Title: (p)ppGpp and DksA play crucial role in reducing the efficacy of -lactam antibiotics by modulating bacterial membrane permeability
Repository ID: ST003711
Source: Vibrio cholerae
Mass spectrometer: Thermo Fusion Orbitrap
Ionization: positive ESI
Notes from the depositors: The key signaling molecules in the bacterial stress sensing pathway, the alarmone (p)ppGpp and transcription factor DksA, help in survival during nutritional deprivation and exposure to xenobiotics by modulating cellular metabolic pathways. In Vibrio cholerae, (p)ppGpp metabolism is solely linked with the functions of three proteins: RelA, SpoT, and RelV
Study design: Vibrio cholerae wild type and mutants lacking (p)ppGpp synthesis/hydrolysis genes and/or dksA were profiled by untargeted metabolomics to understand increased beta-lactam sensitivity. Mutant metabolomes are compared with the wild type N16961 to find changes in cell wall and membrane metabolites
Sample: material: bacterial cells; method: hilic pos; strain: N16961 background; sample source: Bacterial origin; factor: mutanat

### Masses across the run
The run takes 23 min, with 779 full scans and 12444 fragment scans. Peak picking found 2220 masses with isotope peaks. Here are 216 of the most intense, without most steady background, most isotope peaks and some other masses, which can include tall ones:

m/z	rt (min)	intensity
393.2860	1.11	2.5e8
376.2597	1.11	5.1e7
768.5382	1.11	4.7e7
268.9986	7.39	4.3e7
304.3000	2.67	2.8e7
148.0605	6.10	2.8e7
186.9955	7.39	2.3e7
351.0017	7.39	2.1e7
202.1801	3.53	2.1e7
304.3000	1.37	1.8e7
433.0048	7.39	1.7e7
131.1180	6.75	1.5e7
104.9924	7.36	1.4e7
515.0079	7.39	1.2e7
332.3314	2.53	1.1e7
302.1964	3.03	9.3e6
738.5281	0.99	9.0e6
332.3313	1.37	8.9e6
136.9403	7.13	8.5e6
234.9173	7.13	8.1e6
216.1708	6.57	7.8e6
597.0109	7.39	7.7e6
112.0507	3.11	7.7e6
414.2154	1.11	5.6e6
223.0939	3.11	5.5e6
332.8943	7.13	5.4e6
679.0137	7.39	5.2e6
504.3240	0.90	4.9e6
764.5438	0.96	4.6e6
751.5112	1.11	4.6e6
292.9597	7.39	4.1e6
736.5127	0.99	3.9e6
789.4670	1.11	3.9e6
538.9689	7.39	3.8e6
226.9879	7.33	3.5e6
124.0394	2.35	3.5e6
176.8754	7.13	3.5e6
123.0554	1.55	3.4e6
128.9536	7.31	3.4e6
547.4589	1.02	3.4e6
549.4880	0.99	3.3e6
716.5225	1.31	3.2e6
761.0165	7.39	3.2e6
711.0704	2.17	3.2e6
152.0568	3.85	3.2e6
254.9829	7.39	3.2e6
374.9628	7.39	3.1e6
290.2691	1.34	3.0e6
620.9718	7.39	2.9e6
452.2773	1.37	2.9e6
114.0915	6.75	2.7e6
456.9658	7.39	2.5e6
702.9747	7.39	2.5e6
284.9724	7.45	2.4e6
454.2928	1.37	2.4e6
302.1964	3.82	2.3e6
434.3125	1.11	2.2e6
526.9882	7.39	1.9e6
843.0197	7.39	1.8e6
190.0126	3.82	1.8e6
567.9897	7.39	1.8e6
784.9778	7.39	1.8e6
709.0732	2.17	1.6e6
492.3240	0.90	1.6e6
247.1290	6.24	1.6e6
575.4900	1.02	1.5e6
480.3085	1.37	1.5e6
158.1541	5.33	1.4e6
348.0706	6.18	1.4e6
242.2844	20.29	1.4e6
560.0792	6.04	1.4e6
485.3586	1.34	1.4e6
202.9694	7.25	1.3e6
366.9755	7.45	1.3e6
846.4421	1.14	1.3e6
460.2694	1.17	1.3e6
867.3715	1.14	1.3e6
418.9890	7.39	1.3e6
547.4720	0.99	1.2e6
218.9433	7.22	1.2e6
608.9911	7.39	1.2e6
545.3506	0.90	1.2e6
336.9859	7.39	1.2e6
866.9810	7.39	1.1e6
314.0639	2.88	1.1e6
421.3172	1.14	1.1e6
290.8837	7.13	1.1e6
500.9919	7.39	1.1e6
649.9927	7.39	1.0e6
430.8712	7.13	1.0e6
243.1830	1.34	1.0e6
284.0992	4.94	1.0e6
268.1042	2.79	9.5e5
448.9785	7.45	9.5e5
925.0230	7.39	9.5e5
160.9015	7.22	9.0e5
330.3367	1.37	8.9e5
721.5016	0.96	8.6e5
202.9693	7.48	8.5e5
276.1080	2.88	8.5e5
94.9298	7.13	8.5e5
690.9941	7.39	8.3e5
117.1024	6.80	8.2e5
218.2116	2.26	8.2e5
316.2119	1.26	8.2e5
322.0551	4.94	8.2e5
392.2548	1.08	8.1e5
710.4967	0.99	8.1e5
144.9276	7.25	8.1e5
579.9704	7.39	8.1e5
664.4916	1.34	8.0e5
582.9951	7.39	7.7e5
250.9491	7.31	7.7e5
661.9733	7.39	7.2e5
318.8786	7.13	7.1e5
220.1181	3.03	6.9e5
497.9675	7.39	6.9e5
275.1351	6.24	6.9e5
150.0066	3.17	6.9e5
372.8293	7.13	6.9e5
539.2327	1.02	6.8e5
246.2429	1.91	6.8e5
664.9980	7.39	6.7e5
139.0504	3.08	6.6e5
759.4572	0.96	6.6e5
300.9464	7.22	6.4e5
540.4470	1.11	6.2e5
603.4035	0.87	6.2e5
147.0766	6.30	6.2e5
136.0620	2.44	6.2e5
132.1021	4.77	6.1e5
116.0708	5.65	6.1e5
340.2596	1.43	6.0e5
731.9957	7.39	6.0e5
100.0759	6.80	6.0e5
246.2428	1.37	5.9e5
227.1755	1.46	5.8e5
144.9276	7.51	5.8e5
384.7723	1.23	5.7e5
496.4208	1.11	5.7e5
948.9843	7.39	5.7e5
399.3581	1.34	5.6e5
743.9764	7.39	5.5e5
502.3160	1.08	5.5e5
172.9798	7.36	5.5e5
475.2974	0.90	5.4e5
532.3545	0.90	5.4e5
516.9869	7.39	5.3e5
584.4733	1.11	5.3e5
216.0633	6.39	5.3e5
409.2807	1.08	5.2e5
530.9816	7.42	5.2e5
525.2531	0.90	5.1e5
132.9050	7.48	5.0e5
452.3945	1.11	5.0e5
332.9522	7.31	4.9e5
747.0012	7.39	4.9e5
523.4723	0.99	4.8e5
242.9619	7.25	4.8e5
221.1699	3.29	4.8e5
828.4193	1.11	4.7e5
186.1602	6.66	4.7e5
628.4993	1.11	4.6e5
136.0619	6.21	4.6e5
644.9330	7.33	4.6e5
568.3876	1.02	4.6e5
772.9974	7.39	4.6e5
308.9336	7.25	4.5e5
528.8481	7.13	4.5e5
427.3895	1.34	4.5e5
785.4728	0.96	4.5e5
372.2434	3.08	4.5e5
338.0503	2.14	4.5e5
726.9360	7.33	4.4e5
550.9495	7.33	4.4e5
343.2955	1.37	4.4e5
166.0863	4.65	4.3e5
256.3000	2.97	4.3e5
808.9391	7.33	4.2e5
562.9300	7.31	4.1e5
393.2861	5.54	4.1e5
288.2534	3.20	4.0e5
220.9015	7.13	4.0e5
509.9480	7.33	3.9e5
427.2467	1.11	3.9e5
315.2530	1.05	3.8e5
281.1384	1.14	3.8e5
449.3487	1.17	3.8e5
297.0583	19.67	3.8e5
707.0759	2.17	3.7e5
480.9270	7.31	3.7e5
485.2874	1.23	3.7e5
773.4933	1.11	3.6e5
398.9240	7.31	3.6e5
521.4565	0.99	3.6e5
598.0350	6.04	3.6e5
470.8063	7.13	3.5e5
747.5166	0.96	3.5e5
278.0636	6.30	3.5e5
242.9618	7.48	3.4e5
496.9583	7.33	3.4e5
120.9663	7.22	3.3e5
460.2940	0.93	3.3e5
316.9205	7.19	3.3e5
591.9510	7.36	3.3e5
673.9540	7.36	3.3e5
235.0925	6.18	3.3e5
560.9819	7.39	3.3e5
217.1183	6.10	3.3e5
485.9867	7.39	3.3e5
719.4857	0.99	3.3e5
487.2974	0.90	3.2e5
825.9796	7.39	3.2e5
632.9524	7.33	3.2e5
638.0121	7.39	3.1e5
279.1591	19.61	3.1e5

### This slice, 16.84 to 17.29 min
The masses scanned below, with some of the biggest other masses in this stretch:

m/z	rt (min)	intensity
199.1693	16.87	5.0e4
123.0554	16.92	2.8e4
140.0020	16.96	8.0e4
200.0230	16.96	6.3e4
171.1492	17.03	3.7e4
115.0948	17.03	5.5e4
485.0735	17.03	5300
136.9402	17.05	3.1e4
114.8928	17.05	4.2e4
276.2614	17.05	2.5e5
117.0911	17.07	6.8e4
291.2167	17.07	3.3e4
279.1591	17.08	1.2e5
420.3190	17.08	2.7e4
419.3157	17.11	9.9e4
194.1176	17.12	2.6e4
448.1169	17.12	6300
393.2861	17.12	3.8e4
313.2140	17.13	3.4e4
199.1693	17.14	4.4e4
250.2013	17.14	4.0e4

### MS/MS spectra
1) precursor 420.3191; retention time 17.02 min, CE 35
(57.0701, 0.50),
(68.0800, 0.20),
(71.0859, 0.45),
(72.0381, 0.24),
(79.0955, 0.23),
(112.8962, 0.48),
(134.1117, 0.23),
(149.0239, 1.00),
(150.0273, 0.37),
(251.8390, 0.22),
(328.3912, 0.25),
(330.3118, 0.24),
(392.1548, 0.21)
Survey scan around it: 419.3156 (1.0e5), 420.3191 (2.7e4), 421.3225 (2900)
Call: Ion formula C26H43O4+; adduct and structure open. The selected precursor is its M+1 isotope peak.

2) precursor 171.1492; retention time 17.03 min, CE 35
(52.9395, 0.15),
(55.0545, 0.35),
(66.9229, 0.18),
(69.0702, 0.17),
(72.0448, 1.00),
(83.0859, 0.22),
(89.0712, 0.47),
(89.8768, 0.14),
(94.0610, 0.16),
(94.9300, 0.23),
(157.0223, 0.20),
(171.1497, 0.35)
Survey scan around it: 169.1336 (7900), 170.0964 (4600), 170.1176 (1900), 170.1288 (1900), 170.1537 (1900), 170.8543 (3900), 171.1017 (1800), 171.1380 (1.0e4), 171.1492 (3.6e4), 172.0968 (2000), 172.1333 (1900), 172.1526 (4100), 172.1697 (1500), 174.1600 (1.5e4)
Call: [M+H]+ of C9H18N2O; best candidate, uncertain: 3-Cyclohexyl-1,1-dimethylurea, CN(C)C(=O)NC1CCCCC1.
Peak formulas, by exact mass: 55.0545 C4H7+; 69.0702 C5H9+; 72.0448 C3H6NO+ (C6H13N lost); 83.0859 C6H11+ (C3H8N2O lost); 89.0712 C3H9N2O+ (C6H10 lost); 171.1497 C9H19N2O+ (precursor)
Candidates for C9H18N2O [M+H]+, with the chance of each: 0.57 3-Cyclohexyl-1,1-dimethylurea, CN(C)C(=O)NC1CCCCC1; 0.05 N,N,4,4,6-pentamethyl-5,6-dihydro-1,3-oxazin-2-amine, CC1CC(C)(C)N=C(N(C)C)O1; 0.38 other

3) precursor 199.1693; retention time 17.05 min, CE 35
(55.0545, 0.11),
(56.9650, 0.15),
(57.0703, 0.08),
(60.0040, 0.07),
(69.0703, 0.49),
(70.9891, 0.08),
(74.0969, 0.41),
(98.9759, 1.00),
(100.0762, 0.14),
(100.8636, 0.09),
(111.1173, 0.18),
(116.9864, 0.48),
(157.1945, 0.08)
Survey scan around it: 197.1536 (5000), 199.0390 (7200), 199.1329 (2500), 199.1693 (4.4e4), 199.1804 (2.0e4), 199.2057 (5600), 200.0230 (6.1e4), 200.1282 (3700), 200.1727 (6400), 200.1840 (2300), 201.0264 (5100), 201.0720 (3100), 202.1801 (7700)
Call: Tentative composition C12H23O2+. Some main peaks are unassigned, so the spectrum may be mixed.

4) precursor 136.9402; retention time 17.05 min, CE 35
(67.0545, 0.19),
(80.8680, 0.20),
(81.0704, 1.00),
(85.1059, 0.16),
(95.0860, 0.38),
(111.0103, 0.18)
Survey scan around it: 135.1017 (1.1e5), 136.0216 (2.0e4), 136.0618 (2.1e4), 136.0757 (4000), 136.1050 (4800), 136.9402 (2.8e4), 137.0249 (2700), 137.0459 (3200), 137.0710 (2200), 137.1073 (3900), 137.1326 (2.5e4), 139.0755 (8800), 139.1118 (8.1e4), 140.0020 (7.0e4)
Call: Not annotated. The spectrum may be mixed.

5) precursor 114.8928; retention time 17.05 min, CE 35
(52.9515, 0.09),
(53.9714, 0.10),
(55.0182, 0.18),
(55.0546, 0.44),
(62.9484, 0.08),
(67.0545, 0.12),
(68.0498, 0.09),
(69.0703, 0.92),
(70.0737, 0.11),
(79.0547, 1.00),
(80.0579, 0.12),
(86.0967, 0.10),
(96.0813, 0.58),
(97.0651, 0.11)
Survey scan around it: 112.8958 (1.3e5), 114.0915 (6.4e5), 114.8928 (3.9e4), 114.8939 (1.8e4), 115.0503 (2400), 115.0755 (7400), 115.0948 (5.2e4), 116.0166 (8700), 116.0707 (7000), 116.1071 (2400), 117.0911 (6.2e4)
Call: Unknown. The spectrum may be mixed.

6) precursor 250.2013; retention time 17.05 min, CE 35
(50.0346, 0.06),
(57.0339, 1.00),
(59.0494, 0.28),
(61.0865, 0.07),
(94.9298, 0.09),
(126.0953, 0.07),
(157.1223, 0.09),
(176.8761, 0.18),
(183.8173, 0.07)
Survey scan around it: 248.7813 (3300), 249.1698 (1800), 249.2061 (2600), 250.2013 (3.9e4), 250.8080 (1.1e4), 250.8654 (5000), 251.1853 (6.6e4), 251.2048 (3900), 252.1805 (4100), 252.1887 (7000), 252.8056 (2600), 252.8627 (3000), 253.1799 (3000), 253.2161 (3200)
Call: Tentative composition C12H28NO4+.
Peak formulas, by exact mass: 57.0339 C3H5O+; 59.0494 C3H7O+; 157.1223 C9H17O2+
Candidates for C12H24O4 [M+NH4]+, with the chance of each: 0.31 C=CCOCC(C)OCC(C)OCC(C)O; 0.05 2-[2-(2-prop-2-enoxypropoxy)propoxy]propan-1-ol, C=CCOC(C)COC(C)COC(C)CO; 0.64 other

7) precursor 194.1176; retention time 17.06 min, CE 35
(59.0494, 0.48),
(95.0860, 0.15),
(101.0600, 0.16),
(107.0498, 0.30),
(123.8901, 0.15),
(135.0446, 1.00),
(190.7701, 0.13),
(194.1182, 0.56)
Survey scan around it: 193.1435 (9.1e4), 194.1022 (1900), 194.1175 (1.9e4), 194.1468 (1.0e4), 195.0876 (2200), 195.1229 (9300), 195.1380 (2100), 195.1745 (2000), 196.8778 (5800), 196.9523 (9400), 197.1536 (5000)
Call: Neutral losses: C3H9N to 135.0446.

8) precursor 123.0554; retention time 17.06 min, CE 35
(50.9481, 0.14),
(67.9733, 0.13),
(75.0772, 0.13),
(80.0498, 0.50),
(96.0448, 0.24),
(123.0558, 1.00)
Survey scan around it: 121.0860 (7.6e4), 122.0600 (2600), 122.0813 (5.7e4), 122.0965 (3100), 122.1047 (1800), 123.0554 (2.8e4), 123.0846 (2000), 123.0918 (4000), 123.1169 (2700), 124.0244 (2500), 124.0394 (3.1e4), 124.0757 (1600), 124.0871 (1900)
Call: Tentatively Isonicotinamide, NC(=O)c1ccncc1 or a related isomer (C6H6N2O, [M+H]+).
Peak formulas, by exact mass: 80.0498 C5H6N+ (HNCO lost); 96.0448 C5H6NO+ (HCN lost); 123.0558 C6H7N2O+ (precursor)

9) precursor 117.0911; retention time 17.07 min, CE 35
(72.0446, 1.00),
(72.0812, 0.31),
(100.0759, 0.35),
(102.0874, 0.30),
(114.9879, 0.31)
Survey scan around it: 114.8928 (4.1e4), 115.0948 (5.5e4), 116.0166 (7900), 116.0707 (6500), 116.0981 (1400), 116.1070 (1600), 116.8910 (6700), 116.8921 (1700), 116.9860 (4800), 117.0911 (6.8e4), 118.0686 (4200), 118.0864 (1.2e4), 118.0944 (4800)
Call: C6H13O2+; most likely C6H12O2 as [M+H]+. No structure assigned. Some main peaks are unassigned, so the spectrum may be mixed.

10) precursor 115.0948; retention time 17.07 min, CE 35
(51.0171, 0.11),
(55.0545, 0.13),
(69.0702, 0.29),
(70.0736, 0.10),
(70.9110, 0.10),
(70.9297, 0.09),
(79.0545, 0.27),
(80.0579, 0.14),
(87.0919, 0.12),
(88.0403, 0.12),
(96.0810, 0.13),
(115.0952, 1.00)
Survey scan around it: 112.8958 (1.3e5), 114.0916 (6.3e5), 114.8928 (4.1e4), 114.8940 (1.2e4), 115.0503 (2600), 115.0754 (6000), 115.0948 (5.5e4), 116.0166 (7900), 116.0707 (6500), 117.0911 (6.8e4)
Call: [M+H]+ of C6H11NO; best candidate, uncertain: Caprolactam, OC1=NCCCCC1. The selected precursor is its M+1 isotope peak. The spectrum may be mixed.

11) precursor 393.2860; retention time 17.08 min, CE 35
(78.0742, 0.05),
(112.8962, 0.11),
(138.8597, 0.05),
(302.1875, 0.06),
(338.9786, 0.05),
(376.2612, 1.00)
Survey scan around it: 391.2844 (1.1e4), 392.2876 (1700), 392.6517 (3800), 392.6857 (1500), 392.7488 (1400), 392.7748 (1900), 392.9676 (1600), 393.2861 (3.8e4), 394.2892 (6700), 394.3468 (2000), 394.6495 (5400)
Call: Tentative composition C21H37N4O3+. A better scan would help confirm this.
Peak formulas, by exact mass: 376.2612 C21H34N3O3+ (NH3 lost)

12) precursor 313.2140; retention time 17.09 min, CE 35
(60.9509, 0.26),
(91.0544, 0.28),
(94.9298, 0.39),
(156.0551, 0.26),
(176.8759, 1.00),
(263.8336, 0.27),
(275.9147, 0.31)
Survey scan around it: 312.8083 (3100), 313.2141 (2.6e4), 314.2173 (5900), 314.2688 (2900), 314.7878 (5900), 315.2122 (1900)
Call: Ion formula C16H34KO3+; adduct and structure open. This ion alone may not settle the call. Some main peaks are unassigned, so the spectrum may be mixed.

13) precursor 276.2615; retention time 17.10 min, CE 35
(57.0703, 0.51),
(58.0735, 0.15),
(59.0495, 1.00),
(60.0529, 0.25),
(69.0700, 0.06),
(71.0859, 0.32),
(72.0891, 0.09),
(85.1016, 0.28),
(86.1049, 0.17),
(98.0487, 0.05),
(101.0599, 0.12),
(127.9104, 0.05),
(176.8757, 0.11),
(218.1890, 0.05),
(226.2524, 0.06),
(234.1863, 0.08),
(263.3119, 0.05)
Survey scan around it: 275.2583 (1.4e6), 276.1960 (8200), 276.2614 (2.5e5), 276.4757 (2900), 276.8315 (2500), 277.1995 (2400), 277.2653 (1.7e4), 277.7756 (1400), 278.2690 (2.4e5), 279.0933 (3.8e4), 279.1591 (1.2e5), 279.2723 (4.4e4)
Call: C16H35O3+; most likely C16H34O3 as [M+H]+. No structure assigned. The selected precursor is its M+1 isotope peak.

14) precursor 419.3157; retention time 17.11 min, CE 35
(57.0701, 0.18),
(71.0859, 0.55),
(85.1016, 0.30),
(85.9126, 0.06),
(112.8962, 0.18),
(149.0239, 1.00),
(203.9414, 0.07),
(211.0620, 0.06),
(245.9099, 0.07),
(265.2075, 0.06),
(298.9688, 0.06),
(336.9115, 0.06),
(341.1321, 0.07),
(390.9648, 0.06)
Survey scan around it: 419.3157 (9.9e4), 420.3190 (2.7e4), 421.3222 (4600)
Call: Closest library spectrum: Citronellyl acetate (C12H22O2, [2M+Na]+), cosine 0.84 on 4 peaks; too weak to name it. Ranked ion formulas (unconfirmed): C26H43O4+, score 0.76. Top candidate: [M+H]+ of C26H42O4. Under C26H43O4+: peaks explained: 149.0239 C8H5O3+, 85.1016 C6H13+, 71.0859 C5H11+, 57.0701 C4H9+.

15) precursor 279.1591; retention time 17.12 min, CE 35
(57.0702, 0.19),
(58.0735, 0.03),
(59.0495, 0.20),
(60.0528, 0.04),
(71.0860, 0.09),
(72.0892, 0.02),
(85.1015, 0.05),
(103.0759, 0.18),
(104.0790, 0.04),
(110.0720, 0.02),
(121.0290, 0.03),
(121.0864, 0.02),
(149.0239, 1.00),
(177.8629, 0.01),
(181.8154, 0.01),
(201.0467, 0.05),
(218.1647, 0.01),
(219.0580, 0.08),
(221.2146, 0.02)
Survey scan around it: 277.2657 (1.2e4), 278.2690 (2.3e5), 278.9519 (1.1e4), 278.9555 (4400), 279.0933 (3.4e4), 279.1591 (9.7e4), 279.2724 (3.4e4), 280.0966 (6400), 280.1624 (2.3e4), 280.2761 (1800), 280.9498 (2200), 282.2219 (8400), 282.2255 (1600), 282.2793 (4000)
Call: C16H23O4+; most likely C16H22O4 as [M+H]+. No structure assigned. Class: Benzene and substituted derivatives.
Peak formulas, by exact mass: 57.0702 C4H9+; 59.0495 C3H7O+; 71.0860 C5H11+; 85.1015 C6H13+; 103.0759 C5H11O2+; 149.0239 C8H5O3+
Candidates for C16H22O4 [M+H]+, with the chance of each: 0.21 Octyl hydrogen phthalate, CCCCCCCCOC(=O)c1ccccc1C(=O)O; 0.08 Dibutyl phthalate, CCCCOC(=O)c1ccccc1C(=O)OCCCC; 0.07 Diisobutyl phthalate, CC(C)COC(=O)c1ccccc1C(=O)OCC(C)C; 0.64 other

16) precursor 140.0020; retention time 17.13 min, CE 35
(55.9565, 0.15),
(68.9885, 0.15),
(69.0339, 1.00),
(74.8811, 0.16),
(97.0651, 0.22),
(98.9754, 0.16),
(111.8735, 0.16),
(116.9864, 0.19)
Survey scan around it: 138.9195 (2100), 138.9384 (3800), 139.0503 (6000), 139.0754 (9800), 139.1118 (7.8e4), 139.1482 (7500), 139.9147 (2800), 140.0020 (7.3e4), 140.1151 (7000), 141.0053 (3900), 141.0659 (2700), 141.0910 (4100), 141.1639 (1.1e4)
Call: Not annotated.

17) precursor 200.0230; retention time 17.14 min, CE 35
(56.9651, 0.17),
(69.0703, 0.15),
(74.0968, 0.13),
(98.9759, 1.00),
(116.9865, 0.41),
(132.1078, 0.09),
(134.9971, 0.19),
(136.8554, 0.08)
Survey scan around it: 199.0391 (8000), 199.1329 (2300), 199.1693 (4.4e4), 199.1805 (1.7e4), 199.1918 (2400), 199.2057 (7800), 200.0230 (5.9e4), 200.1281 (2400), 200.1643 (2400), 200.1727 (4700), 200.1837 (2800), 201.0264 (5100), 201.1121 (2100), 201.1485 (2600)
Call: Reads as inorganic or metal-containing ion.

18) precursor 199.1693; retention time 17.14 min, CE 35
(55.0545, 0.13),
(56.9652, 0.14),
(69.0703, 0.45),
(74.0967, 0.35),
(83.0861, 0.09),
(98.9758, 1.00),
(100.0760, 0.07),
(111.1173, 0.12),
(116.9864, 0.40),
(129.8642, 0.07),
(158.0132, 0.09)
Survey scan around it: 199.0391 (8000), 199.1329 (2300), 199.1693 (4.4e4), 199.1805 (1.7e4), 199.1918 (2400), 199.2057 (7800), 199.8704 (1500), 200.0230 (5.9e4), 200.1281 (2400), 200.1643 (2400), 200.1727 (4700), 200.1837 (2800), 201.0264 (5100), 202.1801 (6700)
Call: Tentative composition C12H23O2+. Some main peaks are unassigned, so the spectrum may be mixed.

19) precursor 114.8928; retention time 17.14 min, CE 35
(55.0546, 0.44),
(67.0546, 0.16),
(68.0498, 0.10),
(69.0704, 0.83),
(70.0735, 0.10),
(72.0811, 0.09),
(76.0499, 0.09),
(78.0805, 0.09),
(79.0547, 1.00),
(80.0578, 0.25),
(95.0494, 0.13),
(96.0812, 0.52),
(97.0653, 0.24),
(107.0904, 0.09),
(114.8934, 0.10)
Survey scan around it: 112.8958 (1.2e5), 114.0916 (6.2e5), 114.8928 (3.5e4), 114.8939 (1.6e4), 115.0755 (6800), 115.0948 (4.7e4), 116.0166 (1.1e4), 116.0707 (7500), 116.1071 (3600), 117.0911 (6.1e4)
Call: No confident match or formula. The spectrum may be mixed.

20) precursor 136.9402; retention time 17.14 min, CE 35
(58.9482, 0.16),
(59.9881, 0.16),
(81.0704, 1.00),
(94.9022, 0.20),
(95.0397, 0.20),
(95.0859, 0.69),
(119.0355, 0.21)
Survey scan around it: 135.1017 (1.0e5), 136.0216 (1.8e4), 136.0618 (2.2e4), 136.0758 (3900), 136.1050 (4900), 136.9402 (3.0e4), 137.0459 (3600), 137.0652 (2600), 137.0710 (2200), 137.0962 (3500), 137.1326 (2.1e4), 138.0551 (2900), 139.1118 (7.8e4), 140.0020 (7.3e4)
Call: No confident match or formula. The spectrum may be mixed.

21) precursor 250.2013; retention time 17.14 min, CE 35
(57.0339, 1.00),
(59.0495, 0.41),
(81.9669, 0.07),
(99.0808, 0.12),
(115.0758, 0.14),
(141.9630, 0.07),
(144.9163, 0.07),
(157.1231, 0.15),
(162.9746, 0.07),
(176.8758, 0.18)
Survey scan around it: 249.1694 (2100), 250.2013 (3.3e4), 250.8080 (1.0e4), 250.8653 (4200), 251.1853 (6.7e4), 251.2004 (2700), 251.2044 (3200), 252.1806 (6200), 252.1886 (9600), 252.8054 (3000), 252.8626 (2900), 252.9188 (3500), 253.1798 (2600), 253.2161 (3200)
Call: Tentative composition C12H28NO4+.
Peak formulas, by exact mass: 57.0339 C3H5O+; 59.0495 C3H7O+; 99.0808 C6H11O+; 115.0758 C6H11O2+; 157.1231 C9H17O2+
Candidates for C12H24O4 [M+NH4]+, with the chance of each: 0.31 C=CCOCC(C)OCC(C)OCC(C)O; 0.05 2-[2-(2-prop-2-enoxypropoxy)propoxy]propan-1-ol, C=CCOC(C)COC(C)COC(C)CO; 0.64 other

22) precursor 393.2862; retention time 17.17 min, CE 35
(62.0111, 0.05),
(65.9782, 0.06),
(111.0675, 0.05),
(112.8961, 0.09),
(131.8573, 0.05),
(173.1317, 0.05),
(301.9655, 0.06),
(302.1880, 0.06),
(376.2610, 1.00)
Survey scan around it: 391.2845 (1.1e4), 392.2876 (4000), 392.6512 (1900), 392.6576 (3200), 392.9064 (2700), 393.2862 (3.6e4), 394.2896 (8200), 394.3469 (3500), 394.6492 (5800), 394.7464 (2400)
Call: Tentatively CC(C)(C)C(=O)Nc1cc(NC(=O)C(C)(C)C)cc(NC(=O)C(C)(C)C)c1 or a related isomer (C21H33N3O3, [M+NH4]+). Class: Benzene and substituted derivatives.
Peak formulas, by exact mass: 111.0675 C4H7N4+; 376.2610 C21H34N3O3+ (NH3 lost)
Candidates for C21H33N3O3 [M+NH4]+, with the chance of each: 0.42 CC(C)(C)C(=O)Nc1cc(NC(=O)C(C)(C)C)cc(NC(=O)C(C)(C)C)c1; 0.58 other

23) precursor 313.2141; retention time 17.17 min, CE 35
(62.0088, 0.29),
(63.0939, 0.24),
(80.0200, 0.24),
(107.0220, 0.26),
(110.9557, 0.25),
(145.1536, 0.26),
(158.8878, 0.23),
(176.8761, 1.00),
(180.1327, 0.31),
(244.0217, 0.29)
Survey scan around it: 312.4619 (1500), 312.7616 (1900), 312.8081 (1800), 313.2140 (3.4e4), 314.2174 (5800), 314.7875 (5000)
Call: Ion formula C16H34KO3+; adduct and structure open. This ion alone may not settle the call. Some main peaks are unassigned, so the spectrum may be mixed.

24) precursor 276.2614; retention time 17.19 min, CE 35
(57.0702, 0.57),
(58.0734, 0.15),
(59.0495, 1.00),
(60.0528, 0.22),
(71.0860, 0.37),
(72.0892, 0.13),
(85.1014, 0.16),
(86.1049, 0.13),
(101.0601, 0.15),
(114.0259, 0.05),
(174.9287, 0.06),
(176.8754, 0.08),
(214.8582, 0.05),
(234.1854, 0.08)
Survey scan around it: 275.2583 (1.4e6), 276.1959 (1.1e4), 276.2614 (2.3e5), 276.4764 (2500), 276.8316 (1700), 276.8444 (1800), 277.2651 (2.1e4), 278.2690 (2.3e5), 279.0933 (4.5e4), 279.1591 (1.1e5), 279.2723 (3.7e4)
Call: C16H35O3+; most likely C16H34O3 as [M+H]+. No structure assigned. The selected precursor is its M+1 isotope peak.

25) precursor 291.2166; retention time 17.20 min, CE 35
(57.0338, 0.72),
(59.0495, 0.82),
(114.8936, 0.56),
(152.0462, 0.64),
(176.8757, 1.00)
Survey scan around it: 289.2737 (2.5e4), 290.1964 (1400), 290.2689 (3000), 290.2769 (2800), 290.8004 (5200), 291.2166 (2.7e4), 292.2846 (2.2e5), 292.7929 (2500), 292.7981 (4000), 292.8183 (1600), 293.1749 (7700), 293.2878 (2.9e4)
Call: Tentative composition C15H31O5+.

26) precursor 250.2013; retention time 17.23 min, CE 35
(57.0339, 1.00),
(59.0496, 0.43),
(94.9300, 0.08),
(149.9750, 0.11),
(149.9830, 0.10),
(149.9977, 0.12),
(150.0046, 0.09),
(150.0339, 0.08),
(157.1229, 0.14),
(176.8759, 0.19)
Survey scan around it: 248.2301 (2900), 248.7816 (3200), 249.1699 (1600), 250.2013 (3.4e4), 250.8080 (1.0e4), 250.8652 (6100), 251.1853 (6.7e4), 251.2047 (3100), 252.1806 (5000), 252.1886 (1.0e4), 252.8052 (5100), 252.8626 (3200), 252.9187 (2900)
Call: C12H28NO4+; most likely C12H24O4 as [M+NH4]+. No structure assigned. A better scan would help confirm this.
Peak formulas, by exact mass: 57.0339 C3H5O+; 59.0496 C3H7O+; 157.1229 C9H17O2+

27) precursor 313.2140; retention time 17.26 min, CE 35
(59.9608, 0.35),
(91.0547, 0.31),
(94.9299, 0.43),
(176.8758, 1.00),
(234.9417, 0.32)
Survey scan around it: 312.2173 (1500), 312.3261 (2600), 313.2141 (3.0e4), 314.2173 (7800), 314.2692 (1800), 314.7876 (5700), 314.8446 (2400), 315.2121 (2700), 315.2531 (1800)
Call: Ion formula C16H34KO3+; adduct and structure open. This ion alone may not settle the call. Some main peaks are unassigned, so the spectrum may be mixed.

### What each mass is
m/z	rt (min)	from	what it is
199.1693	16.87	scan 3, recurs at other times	tentatively C12H23O2+ (the spectrum may be mixed) (perhaps background, or a peak's tail)
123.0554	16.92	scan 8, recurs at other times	tentatively Isonicotinamide or an isomer, C6H6N2O [M+H]+ (perhaps background, or a peak's tail)
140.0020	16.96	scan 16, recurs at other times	unassigned (perhaps background, or a peak's tail)
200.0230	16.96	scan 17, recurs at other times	probably an inorganic or metal-containing ion (perhaps background, or a peak's tail)
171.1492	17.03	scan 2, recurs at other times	tentatively 3-Cyclohexyl-1,1-dimethylurea, C9H18N2O [M+H]+ (perhaps background, or a peak's tail)
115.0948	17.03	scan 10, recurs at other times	perhaps an isotope peak of C6H12NO+ (perhaps background, or a peak's tail)
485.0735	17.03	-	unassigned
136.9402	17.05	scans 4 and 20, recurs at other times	unassigned (perhaps background, or a peak's tail)
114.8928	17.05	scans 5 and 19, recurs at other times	unassigned (perhaps background, or a peak's tail)
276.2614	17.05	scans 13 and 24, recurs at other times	perhaps an isotope peak of C16H35O3+ (perhaps background, or a peak's tail)
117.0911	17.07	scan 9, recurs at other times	probably C6H12O2 [M+H]+ (the spectrum may be mixed) (perhaps background, or a peak's tail)
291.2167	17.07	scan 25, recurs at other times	tentatively C15H31O5+ (perhaps background, or a peak's tail)
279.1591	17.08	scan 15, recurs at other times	probably C16H22O4 [M+H]+ (perhaps background, or a peak's tail)
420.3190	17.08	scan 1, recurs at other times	perhaps an isotope peak of C26H43O4+ (perhaps background, or a peak's tail)
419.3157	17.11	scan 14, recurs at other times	unassigned (perhaps background, or a peak's tail)
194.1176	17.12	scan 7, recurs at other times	unassigned (perhaps background, or a peak's tail)
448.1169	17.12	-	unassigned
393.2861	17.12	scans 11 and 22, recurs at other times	tentatively CC(C)(C)C(=O)Nc1cc(NC(=O)C(C)(C)C)cc(NC(=O)C(C)(C)C)c1 or an isomer, C21H33N3O3 [M+NH4]+, usually a lab contaminant (perhaps background, or a peak's tail)
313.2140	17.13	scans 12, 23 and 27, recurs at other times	probably C16H34KO3+ (the spectrum may be mixed) (perhaps background, or a peak's tail)
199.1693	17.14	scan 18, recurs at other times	tentatively C12H23O2+ (the spectrum may be mixed) (perhaps background, or a peak's tail)
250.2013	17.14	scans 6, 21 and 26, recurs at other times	probably C12H24O4 [M+NH4]+ (perhaps background, or a peak's tail)